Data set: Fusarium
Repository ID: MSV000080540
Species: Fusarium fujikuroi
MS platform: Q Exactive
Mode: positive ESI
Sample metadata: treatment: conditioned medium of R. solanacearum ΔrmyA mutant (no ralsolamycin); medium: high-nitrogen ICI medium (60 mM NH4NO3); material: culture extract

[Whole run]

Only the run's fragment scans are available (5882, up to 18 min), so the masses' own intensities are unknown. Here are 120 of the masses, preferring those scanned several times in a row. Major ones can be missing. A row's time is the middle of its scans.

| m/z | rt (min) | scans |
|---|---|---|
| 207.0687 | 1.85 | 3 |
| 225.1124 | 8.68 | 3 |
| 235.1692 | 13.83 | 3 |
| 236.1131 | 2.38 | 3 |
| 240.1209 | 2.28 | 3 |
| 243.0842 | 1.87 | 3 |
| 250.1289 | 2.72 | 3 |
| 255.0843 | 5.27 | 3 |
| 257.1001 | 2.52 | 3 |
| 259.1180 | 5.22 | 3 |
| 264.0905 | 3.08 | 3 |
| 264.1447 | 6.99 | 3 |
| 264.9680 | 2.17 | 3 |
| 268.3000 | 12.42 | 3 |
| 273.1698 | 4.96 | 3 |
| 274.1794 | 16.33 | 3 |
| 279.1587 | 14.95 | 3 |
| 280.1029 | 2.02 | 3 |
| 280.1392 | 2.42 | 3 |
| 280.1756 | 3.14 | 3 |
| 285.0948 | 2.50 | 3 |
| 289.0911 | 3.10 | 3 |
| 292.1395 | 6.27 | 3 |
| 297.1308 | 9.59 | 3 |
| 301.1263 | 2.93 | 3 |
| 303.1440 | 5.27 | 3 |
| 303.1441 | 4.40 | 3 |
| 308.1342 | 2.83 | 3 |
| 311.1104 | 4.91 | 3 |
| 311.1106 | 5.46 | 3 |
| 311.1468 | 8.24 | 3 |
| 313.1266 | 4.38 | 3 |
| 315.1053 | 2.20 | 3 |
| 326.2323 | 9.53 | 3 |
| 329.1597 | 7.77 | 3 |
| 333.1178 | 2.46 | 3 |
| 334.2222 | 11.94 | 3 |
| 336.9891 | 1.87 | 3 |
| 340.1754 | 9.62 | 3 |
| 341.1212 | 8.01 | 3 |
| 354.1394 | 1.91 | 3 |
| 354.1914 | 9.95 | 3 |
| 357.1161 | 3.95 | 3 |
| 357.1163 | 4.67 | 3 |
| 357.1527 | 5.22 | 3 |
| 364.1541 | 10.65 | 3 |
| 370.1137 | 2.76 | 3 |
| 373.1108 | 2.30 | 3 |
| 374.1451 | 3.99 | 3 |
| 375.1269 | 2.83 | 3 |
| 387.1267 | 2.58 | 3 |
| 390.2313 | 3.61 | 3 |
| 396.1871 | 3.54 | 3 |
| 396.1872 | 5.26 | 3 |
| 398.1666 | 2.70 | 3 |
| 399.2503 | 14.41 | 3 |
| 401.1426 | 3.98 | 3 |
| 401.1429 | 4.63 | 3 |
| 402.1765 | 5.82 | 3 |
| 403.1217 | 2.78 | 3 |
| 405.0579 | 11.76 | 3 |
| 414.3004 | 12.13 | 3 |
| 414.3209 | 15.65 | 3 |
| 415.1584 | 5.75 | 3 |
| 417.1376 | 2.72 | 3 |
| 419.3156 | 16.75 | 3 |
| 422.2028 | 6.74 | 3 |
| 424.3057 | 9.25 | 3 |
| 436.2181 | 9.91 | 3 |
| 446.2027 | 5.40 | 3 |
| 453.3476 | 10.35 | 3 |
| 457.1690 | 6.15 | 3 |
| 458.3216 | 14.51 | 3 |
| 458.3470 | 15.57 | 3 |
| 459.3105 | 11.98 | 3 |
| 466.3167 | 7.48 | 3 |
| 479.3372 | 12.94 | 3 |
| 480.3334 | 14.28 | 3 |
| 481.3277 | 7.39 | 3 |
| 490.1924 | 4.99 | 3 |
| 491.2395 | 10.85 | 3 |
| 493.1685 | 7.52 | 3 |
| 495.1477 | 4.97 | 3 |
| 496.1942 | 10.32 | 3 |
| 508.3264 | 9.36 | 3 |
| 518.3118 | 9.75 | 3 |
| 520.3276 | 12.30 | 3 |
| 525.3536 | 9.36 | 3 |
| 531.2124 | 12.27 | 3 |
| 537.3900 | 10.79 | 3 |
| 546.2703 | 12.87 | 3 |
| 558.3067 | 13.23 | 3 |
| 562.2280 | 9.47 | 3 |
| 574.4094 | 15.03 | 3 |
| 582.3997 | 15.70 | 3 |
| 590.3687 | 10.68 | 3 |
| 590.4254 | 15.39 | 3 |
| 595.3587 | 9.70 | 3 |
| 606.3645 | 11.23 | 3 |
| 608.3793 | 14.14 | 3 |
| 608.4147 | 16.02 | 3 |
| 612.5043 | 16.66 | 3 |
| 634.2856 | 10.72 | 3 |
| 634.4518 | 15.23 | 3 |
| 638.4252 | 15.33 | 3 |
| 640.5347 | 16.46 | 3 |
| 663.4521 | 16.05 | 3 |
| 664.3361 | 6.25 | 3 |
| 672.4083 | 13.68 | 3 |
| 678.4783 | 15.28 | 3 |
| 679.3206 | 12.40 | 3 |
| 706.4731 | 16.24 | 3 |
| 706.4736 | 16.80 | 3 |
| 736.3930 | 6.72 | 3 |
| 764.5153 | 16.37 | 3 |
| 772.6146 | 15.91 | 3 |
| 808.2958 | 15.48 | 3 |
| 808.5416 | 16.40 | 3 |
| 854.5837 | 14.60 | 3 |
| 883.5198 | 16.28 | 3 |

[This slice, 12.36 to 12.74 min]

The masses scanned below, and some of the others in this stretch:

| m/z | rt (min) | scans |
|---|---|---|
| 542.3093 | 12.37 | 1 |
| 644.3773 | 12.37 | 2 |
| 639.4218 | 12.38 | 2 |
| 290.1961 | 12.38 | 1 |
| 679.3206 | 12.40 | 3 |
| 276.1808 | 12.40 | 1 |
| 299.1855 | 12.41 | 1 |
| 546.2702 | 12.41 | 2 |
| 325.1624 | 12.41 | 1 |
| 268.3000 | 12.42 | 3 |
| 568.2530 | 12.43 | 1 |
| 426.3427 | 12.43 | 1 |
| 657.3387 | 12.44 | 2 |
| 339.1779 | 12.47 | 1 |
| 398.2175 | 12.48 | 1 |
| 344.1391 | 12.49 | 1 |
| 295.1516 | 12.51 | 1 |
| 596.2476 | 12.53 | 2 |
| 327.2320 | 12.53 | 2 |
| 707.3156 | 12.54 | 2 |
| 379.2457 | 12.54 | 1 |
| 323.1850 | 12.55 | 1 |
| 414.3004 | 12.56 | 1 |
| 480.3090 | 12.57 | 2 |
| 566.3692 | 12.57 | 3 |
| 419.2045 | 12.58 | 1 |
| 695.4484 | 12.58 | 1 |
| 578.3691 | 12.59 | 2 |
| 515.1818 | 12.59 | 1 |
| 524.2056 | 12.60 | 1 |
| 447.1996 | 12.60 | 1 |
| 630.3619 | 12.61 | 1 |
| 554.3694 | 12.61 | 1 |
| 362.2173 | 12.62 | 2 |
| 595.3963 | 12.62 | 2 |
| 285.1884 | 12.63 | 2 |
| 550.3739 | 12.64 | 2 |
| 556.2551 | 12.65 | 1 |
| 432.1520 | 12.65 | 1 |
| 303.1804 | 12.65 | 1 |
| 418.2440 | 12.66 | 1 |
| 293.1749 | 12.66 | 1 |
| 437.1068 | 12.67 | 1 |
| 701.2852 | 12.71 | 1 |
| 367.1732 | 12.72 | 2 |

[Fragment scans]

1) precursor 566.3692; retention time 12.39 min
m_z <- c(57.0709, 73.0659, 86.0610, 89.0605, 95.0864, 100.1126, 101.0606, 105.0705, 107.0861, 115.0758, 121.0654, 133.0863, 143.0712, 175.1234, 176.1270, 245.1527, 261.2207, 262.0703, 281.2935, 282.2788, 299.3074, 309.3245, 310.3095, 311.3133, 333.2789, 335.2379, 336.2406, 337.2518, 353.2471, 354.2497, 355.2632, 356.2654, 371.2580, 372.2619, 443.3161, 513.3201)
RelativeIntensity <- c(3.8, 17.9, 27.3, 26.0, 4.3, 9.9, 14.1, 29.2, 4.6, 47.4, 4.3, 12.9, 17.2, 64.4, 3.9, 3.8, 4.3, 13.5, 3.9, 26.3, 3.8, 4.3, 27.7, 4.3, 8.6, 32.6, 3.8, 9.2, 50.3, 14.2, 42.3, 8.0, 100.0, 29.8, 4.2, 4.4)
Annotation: Tentative composition C31H52NO8+.
Peak formulas, by exact mass:
- 73.0659 = C4H9O+
- 95.0864 = C7H11+
- 101.0606 = C5H9O2+
- 105.0705 = C8H9+
- 107.0861 = C8H11+
- 115.0758 = C6H11O2+
- 121.0654 = C8H9O+
- 261.2207 = C18H29O+
- 262.0703 = C13H12NO5+
- 282.2788 = C18H36NO+
- 333.2789 = C22H37O2+
- 355.2632 = C24H35O2+
- 371.2580 = C24H35O3+ loss of C7H17NO5
- 443.3161 = C28H43O4+ loss of C3H9NO4
- 513.3201 = C31H45O6+ loss of 2 H2O + NH3

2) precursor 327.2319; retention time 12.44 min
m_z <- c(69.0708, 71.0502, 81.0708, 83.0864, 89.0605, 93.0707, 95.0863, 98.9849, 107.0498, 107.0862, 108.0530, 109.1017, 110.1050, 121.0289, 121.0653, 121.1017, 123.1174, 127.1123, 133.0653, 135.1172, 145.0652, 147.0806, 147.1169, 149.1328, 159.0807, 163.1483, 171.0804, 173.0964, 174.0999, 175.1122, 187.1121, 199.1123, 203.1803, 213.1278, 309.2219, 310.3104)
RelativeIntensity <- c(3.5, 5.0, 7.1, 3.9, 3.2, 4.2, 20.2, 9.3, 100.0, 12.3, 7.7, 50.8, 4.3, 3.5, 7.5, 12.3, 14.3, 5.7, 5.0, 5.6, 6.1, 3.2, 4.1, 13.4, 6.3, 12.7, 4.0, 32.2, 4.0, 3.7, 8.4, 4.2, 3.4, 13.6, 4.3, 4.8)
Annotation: C22H31O2+; most likely C22H30O2 as [M+H]+. No structure assigned.
Peak formulas, by exact mass:
- 71.0502 = C4H7O+
- 81.0708 = C6H9+
- 93.0707 = C7H9+
- 95.0863 = C7H11+
- 107.0498 = C7H7O+
- 107.0862 = C8H11+
- 109.1017 = C8H13+
- 121.0653 = C8H9O+
- 121.1017 = C9H13+
- 123.1174 = C9H15+
- 127.1123 = C8H15O+
- 133.0653 = C9H9O+ loss of C13H22O
- 135.1172 = C10H15+ loss of C12H16O2
- 145.0652 = C10H9O+ loss of C12H22O
- 147.1169 = C11H15+ loss of C11H16O2
- 149.1328 = C11H17+ loss of C11H14O2
- 159.0807 = C11H11O+ loss of C11H20O
- 163.1483 = C12H19+ loss of C10H12O2
- 173.0964 = C12H13O+ loss of C10H18O
- 187.1121 = C13H15O+ loss of C9H16O
- 199.1123 = C14H15O+ loss of C8H16O
- 213.1278 = C15H17O+ loss of C7H14O
- 309.2219 = C22H29O+ loss of H2O

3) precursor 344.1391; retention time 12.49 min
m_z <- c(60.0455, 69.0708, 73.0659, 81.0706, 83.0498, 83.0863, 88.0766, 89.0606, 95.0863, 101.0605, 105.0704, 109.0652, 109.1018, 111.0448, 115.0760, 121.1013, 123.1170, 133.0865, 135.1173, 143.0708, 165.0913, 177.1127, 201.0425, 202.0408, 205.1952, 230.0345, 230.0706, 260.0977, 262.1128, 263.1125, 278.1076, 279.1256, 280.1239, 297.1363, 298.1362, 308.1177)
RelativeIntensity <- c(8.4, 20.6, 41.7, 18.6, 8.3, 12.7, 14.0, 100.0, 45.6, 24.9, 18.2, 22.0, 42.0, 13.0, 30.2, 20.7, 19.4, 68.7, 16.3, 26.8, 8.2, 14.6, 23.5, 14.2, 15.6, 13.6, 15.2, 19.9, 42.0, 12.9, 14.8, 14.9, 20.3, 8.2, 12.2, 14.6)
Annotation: Formula candidates: C12H26NO8S+ 0.24. Mass differences fit 2 H2O to 308.1177, CH2O2 to 298.1362, CH2O2 + H2O to 280.1239. Fragments with one fitting formula: 135.1173 C10H15+, 123.1170 C9H15+, 121.1013 C9H13+, 109.1018 C8H13+, 105.0704 C8H9+, 101.0605 C5H9O2+, 95.0863 C7H11+, 89.0606 C4H9O2+, 88.0766 C4H10NO+, 83.0863 C6H11+, 83.0498 C5H7O+, 81.0706 C6H9+, 73.0659 C4H9O+, 69.0708 C5H9+, 60.0455 C2H6NO+. Possible markers: 89.0606 (polyethylene glycol unit).

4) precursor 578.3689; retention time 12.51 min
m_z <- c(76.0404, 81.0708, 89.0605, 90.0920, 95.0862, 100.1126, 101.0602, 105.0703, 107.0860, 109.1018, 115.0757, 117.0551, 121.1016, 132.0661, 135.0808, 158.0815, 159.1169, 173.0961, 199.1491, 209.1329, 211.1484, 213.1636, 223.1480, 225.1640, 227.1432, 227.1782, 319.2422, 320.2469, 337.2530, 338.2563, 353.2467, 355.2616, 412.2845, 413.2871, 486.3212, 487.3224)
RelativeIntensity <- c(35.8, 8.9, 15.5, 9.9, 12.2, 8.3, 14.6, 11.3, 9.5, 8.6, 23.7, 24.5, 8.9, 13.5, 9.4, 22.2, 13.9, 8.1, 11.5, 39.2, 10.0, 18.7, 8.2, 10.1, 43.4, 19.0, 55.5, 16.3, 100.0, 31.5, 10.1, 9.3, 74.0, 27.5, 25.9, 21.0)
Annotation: Tentative composition C32H52NO8+.
Peak formulas, by exact mass:
- 76.0404 = C2H6NO2+
- 81.0708 = C6H9+
- 90.0920 = C4H12NO+
- 95.0862 = C7H11+
- 100.1126 = C6H14N+
- 101.0602 = C5H9O2+
- 105.0703 = C8H9+
- 107.0860 = C8H11+
- 109.1018 = C8H13+
- 115.0757 = C6H11O2+
- 117.0551 = C5H9O3+
- 121.1016 = C9H13+
- 132.0661 = C5H10NO3+
- 135.0808 = C9H11O+
- 158.0815 = C7H12NO3+
- 159.1169 = C12H15+
- 173.0961 = C12H13O+
- 199.1491 = C15H19+
- 209.1329 = C16H17+
- 211.1484 = C16H19+
- 213.1636 = C16H21+
- 223.1480 = C17H19+
- 225.1640 = C17H21+
- 227.1432 = C16H19O+
- 337.2530 = C24H33O+
- 353.2467 = C24H33O2+
- 412.2845 = C26H38NO3+ loss of C6H14O5
- 486.3212 = C29H44NO5+ loss of C3H8O3

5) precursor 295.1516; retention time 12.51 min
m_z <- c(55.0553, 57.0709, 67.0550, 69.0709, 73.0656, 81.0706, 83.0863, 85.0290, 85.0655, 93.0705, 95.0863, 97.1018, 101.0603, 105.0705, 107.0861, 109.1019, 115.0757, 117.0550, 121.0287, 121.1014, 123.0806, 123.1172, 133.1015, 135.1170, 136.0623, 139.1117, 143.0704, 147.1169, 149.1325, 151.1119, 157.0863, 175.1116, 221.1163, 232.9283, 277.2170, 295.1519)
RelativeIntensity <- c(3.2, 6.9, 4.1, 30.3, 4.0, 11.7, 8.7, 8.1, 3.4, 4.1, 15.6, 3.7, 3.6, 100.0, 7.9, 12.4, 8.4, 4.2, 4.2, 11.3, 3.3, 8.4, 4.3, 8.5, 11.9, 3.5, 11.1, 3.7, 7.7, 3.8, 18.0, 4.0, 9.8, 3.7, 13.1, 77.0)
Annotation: Tentative composition C14H24NaO5+. This ion alone may not settle the call.
Peak formulas, by exact mass:
- 57.0709 = C4H9+
- 67.0550 = C5H7+
- 69.0709 = C5H9+
- 73.0656 = C4H9O+
- 81.0706 = C6H9+
- 83.0863 = C6H11+
- 85.0290 = C4H5O2+
- 93.0705 = C7H9+
- 95.0863 = C7H11+
- 105.0705 = C8H9+
- 107.0861 = C8H11+ loss of C6H13NaO5
- 109.1019 = C8H13+ loss of C6H11NaO5
- 115.0757 = C6H11O2+ loss of C8H13NaO3
- 117.0550 = C5H9O3+ loss of C9H15NaO2
- 121.0287 = C7H5O2+
- 121.1014 = C9H13+ loss of C5H11NaO5
- 123.1172 = C9H15+ loss of C5H9NaO5
- 133.1015 = C10H13+
- 135.1170 = C10H15+ loss of C4H9NaO5
- 149.1325 = C11H17+ loss of C3H7NaO5
- 157.0863 = C8H13O3+ loss of C6H11NaO2
- 221.1163 = C11H18NaO3+ loss of C3H6O2
- 295.1519 = C14H24NaO5+ (precursor)

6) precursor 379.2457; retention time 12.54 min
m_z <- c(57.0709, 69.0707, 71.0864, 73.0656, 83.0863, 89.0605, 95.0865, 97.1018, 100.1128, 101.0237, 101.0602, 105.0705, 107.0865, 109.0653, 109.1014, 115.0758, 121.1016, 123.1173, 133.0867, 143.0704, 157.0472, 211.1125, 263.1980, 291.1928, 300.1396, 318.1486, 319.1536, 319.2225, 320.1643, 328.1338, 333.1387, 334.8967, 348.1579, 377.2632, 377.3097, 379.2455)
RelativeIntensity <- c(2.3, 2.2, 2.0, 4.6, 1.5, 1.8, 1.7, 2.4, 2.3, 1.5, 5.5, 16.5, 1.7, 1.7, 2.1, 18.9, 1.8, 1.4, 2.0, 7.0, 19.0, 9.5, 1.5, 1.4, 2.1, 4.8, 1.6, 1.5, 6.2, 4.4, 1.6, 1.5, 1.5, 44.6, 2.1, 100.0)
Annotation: Fragments with one fitting formula: 105.0705 C8H9+, 100.1128 C6H14N+, 97.1018 C7H13+, 73.0656 C4H9O+, 57.0709 C4H9+.

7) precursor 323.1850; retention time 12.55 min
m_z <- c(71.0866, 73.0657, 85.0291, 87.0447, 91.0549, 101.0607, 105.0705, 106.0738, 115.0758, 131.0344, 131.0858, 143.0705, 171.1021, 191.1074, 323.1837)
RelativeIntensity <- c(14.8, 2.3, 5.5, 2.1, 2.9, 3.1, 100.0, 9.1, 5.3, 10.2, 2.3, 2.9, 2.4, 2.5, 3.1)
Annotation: C18H27O5+; most likely C18H26O5 as [M+H]+. No structure assigned.
Peak formulas, by exact mass:
- 71.0866 = C5H11+
- 85.0291 = C4H5O2+
- 105.0705 = C8H9+
- 115.0758 = C6H11O2+
- 131.0344 = C5H7O4+ loss of C13H20O
- 323.1837 = C18H27O5+ (precursor)

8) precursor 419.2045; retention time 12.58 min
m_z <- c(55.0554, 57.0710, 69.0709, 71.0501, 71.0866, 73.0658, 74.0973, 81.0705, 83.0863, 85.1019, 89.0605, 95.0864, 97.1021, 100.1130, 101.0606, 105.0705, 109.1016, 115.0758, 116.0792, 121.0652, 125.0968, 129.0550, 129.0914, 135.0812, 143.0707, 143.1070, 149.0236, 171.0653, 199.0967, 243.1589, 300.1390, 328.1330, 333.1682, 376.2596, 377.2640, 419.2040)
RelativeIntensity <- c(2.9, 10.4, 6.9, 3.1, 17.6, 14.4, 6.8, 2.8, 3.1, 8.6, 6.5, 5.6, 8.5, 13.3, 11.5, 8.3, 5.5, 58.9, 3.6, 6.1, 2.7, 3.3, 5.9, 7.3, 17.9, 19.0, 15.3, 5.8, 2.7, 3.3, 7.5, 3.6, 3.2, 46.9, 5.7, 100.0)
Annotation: Tentative composition C21H32NaO7+. This scan alone may not settle the call.
Peak formulas, by exact mass:
- 55.0554 = C4H7+
- 57.0710 = C4H9+
- 69.0709 = C5H9+
- 71.0501 = C4H7O+
- 71.0866 = C5H11+
- 73.0658 = C4H9O+
- 81.0705 = C6H9+
- 83.0863 = C6H11+
- 85.1019 = C6H13+
- 89.0605 = C4H9O2+
- 95.0864 = C7H11+
- 97.1021 = C7H13+
- 101.0606 = C5H9O2+
- 105.0705 = C8H9+
- 109.1016 = C8H13+
- 115.0758 = C6H11O2+
- 121.0652 = C8H9O+
- 125.0968 = C8H13O+
- 129.0550 = C6H9O3+
- 129.0914 = C7H13O2+
- 135.0812 = C9H11O+
- 143.1070 = C8H15O2+
- 149.0236 = C8H5O3+
- 171.0653 = C8H11O4+
- 199.0967 = C10H15O4+
- 333.1682 = C17H26NaO5+ loss of C4H6O2
- 419.2040 = C21H32NaO7+ (precursor)

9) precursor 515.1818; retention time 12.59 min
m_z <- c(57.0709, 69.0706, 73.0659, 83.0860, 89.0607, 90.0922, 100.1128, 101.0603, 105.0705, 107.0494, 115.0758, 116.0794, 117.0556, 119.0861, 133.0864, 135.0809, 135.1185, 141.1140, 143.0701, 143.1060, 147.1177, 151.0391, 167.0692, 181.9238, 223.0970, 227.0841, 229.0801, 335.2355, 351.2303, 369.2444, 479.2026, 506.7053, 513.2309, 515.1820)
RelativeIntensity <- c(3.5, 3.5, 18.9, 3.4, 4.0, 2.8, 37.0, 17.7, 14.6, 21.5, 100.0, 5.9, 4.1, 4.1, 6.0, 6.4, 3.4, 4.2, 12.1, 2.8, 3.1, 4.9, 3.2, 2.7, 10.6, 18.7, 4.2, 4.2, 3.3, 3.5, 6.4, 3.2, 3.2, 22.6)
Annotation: Fragments with one fitting formula: 105.0705 C8H9+, 100.1128 C6H14N+, 73.0659 C4H9O+.

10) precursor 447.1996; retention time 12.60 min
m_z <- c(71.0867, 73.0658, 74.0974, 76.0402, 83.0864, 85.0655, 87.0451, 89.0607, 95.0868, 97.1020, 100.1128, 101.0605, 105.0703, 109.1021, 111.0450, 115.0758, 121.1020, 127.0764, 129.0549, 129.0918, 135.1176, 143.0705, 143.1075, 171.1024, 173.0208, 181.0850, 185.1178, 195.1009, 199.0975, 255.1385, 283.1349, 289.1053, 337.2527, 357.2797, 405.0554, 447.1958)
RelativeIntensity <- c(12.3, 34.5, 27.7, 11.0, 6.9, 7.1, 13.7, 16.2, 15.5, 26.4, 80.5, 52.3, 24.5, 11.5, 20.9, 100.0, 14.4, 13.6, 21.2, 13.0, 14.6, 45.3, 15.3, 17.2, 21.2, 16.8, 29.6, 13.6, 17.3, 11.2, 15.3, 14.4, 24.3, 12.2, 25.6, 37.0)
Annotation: Fragments with one fitting formula: 135.1176 C10H15+, 127.0764 C7H11O2+, 121.1020 C9H13+, 111.0450 C6H7O2+, 109.1021 C8H13+, 105.0703 C8H9+, 101.0605 C5H9O2+, 100.1128 C6H14N+, 97.1020 C7H13+, 95.0868 C7H11+, 89.0607 C4H9O2+, 87.0451 C4H7O2+, 85.0655 C5H9O+, 83.0864 C6H11+, 76.0402 C2H6NO2+, 74.0974 C4H12N+, 73.0658 C4H9O+, 71.0867 C5H11+. Possible markers: 89.0607 (polyethylene glycol unit).

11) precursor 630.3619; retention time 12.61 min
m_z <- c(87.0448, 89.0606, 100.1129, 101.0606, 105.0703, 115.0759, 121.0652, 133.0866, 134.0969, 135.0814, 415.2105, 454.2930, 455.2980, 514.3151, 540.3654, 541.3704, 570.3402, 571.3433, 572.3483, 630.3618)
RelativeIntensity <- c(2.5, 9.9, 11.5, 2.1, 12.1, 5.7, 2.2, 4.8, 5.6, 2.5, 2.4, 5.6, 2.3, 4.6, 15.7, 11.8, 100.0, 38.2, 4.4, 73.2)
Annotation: Tentative composition C33H53NNaO9+.
Peak formulas, by exact mass:
- 100.1129 = C6H14N+
- 105.0703 = C8H9+
- 115.0759 = C6H11O2+
- 134.0969 = C9H12N+
- 454.2930 = C26H41NNaO4+ loss of C7H12O5
- 570.3402 = C31H49NNaO7+ loss of C2H4O2
- 630.3618 = C33H53NNaO9+ (precursor)

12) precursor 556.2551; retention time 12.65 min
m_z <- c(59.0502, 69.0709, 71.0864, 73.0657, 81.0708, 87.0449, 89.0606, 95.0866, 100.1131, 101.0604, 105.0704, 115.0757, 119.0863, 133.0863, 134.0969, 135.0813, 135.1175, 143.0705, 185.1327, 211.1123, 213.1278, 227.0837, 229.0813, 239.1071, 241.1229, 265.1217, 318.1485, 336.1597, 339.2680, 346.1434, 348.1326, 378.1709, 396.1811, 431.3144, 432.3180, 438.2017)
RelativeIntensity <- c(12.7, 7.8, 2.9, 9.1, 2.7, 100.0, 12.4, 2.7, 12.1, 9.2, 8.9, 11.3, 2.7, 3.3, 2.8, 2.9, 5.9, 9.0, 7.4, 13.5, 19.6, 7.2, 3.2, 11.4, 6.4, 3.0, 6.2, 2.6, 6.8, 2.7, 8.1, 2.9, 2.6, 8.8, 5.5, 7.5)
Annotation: Tentative composition C30H38NO9+. This ion alone may not settle the call.
Peak formulas, by exact mass:
- 59.0502 = C3H7O+
- 69.0709 = C5H9+
- 73.0657 = C4H9O+
- 87.0449 = C4H7O2+
- 89.0606 = C4H9O2+
- 100.1131 = C6H14N+
- 101.0604 = C5H9O2+
- 105.0704 = C8H9+
- 115.0757 = C6H11O2+
- 135.1175 = C10H15+
- 185.1327 = C14H17+
- 211.1123 = C15H15O+
- 213.1278 = C15H17O+
- 239.1071 = C16H15O2+
- 241.1229 = C16H17O2+
- 318.1485 = C21H20NO2+
- 339.2680 = C24H35O+
- 348.1326 = C14H22NO9+

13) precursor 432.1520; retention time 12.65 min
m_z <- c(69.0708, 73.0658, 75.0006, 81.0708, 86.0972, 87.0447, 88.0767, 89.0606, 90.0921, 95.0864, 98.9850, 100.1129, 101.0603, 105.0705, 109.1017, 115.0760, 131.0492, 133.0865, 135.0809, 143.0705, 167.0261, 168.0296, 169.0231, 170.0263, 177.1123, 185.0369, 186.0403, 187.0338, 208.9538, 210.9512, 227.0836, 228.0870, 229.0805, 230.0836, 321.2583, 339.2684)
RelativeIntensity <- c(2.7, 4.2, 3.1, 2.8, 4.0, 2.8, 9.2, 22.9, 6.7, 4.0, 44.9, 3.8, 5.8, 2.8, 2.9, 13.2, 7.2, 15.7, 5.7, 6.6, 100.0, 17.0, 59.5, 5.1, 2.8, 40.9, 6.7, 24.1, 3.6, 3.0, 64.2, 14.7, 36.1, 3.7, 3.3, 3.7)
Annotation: Fragments with one fitting formula: 90.0921 C4H12NO+, 89.0606 C4H9O2+, 88.0767 C4H10NO+. Possible markers: 89.0606 (polyethylene glycol unit).

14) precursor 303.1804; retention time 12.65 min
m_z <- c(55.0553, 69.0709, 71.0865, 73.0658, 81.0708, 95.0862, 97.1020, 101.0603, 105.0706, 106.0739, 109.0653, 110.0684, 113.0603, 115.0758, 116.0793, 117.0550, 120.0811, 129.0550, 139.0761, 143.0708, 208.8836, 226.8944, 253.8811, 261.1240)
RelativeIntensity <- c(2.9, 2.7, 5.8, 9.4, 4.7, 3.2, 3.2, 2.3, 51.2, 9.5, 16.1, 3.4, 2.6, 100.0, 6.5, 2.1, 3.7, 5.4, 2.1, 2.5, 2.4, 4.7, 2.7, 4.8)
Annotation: Tentative composition C15H27O6+. This ion alone may not settle the call.
Peak formulas, by exact mass:
- 71.0865 = C5H11+
- 73.0658 = C4H9O+
- 81.0708 = C6H9+
- 105.0706 = C8H9+
- 109.0653 = C7H9O+ loss of C8H18O5
- 115.0758 = C6H11O2+ loss of C9H16O4
- 129.0550 = C6H9O3+ loss of C9H18O3

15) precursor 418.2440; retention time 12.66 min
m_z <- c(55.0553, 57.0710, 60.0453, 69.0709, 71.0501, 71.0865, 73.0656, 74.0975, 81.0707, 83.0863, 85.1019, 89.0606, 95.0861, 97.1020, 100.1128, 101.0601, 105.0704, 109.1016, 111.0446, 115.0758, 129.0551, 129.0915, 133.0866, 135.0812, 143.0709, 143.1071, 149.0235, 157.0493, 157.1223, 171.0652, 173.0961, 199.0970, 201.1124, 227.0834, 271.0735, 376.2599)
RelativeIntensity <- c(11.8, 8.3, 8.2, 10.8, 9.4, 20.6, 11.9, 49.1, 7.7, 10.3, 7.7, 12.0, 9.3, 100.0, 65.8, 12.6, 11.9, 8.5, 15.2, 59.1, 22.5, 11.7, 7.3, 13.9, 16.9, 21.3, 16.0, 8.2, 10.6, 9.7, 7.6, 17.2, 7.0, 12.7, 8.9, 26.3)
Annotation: Formula candidates: C20H36NO8+ 0.57. Under C20H36NO8+: fragment formulas: 201.1124 C10H17O4+, 199.0970 C10H15O4+, 173.0961 C12H13O+, 171.0652 C8H11O4+, 157.1223 C9H17O2+, 157.0493 C7H9O4+, 149.0235 C8H5O3+, 143.1071 C8H15O2+, 135.0812 C9H11O+, 133.0866 C6H13O3+, 129.0915 C7H13O2+, 129.0551 C6H9O3+, 115.0758 C6H11O2+, 111.0446 C6H7O2+, 109.1016 C8H13+, 105.0704 C8H9+, 101.0601 C5H9O2+, 97.1020 C7H13+, 95.0861 C7H11+, 89.0606 C4H9O2+, 85.1019 C6H13+, 83.0863 C6H11+, 81.0707 C6H9+, 73.0656 C4H9O+, 71.0865 C5H11+, 71.0501 C4H7O+, 69.0709 C5H9+, 57.0710 C4H9+, 55.0553 C4H7+.

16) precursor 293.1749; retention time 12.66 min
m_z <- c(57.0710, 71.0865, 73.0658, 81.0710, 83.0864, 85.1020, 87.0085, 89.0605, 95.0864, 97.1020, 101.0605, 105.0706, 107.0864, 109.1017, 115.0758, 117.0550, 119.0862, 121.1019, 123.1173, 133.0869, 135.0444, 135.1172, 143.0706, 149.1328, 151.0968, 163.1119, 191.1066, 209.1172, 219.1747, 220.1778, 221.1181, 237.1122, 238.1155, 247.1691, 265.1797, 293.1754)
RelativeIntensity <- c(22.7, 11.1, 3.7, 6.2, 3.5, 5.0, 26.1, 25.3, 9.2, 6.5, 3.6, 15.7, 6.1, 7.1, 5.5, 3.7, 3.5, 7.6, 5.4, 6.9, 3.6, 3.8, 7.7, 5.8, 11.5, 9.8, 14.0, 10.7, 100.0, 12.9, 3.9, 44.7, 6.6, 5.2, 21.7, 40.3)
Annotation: C17H25O4+; most likely C17H24O4 as [M+H]+. No structure assigned.
Peak formulas, by exact mass:
- 57.0710 = C4H9+
- 71.0865 = C5H11+
- 81.0710 = C6H9+
- 85.1020 = C6H13+
- 87.0085 = C3H3O3+
- 95.0864 = C7H11+ loss of C10H14O4
- 97.1020 = C7H13+ loss of C10H12O4
- 105.0706 = C8H9+ loss of C9H16O4
- 107.0864 = C8H11+ loss of C9H14O4
- 109.1017 = C8H13+ loss of C9H12O4
- 115.0758 = C6H11O2+ loss of C11H14O2
- 121.1019 = C9H13+ loss of C8H12O4
- 123.1173 = C9H15+ loss of C8H10O4
- 149.1328 = C11H17+ loss of C6H8O4
- 151.0968 = C6H15O4+ loss of C11H10
- 163.1119 = C11H15O+ loss of C6H10O3
- 191.1066 = C12H15O2+ loss of C5H10O2
- 209.1172 = C12H17O3+ loss of C5H8O
- 219.1747 = C15H23O+ loss of C2H2O3
- 237.1122 = C13H17O4+ loss of C4H8
- 247.1691 = C16H23O2+ loss of CH2O2
- 265.1797 = C16H25O3+ loss of CO
- 293.1754 = C17H25O4+ (precursor)

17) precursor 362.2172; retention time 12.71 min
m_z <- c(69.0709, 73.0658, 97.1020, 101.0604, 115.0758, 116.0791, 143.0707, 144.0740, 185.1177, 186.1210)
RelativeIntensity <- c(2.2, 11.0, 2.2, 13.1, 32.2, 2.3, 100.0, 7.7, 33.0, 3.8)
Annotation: C17H32NO7+; most likely C17H28O7 as [M+NH4]+. No structure assigned.
Peak formulas, by exact mass:
- 73.0658 = C4H9O+
- 101.0604 = C5H9O2+
- 115.0758 = C6H11O2+
- 185.1177 = C10H17O3+ loss of C7H15NO4

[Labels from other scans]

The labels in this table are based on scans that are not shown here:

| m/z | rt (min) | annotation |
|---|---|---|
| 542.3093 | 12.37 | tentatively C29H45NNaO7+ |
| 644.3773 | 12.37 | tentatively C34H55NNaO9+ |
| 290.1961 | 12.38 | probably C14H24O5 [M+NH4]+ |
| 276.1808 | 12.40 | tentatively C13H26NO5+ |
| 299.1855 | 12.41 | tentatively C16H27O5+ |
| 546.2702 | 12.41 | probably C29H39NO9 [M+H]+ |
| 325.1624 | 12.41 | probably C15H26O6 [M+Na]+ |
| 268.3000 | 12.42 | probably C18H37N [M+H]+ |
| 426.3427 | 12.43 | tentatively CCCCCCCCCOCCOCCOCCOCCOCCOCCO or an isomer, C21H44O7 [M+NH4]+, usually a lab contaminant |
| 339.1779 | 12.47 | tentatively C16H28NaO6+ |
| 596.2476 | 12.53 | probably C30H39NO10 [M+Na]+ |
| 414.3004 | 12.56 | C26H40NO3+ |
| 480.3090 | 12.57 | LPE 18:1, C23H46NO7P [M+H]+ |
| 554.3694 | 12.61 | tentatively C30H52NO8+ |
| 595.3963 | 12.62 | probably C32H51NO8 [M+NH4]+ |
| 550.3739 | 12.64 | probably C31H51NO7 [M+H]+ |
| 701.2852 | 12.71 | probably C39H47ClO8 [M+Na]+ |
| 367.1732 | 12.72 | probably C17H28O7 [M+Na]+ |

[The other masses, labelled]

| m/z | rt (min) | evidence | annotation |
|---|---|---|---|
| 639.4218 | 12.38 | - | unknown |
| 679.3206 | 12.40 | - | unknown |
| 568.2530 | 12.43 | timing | probably [M+Na]+ of the molecule that gives 546.2702 (C29H39NO9) |
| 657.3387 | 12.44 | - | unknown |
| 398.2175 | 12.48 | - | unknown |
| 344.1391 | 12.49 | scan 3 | unknown |
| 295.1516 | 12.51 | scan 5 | tentatively C14H24NaO5+ |
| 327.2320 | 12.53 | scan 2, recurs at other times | probably C22H30O2 [M+H]+ (perhaps background, or a peak's tail) |
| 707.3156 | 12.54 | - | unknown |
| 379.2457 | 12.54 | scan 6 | unknown |
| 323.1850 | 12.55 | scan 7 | probably C18H26O5 [M+H]+ |
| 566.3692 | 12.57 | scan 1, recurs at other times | tentatively C31H52NO8+ (perhaps background, or a peak's tail) |
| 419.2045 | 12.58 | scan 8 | tentatively C21H32NaO7+ |
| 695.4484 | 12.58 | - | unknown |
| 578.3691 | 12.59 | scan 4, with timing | probably [M+H]+ of the molecule that gives 595.3963 (C32H51NO8) |
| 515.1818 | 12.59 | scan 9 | unknown |
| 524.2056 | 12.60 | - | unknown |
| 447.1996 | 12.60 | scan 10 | unknown |
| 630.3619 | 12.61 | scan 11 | tentatively C33H53NNaO9+ |
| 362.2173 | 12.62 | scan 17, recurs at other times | probably C17H28O7 [M+NH4]+ (perhaps background, or a peak's tail) |
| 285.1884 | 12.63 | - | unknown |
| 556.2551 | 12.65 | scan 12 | tentatively C30H38NO9+ |
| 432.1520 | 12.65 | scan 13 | unknown |
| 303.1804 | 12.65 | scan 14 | tentatively C15H27O6+ |
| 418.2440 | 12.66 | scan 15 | unknown |
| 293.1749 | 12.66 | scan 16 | probably C17H24O4 [M+H]+ |
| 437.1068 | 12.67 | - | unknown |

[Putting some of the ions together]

- At 12.41 min, 2 masses probably come from one molecule, C29H39NO9: 546.2702 [M+H]+ and 568.2530 [M+Na]+.
- At 12.62 min, 2 masses probably come from one molecule, C32H51NO8: 595.3963 [M+NH4]+ and 578.3691 [M+H]+.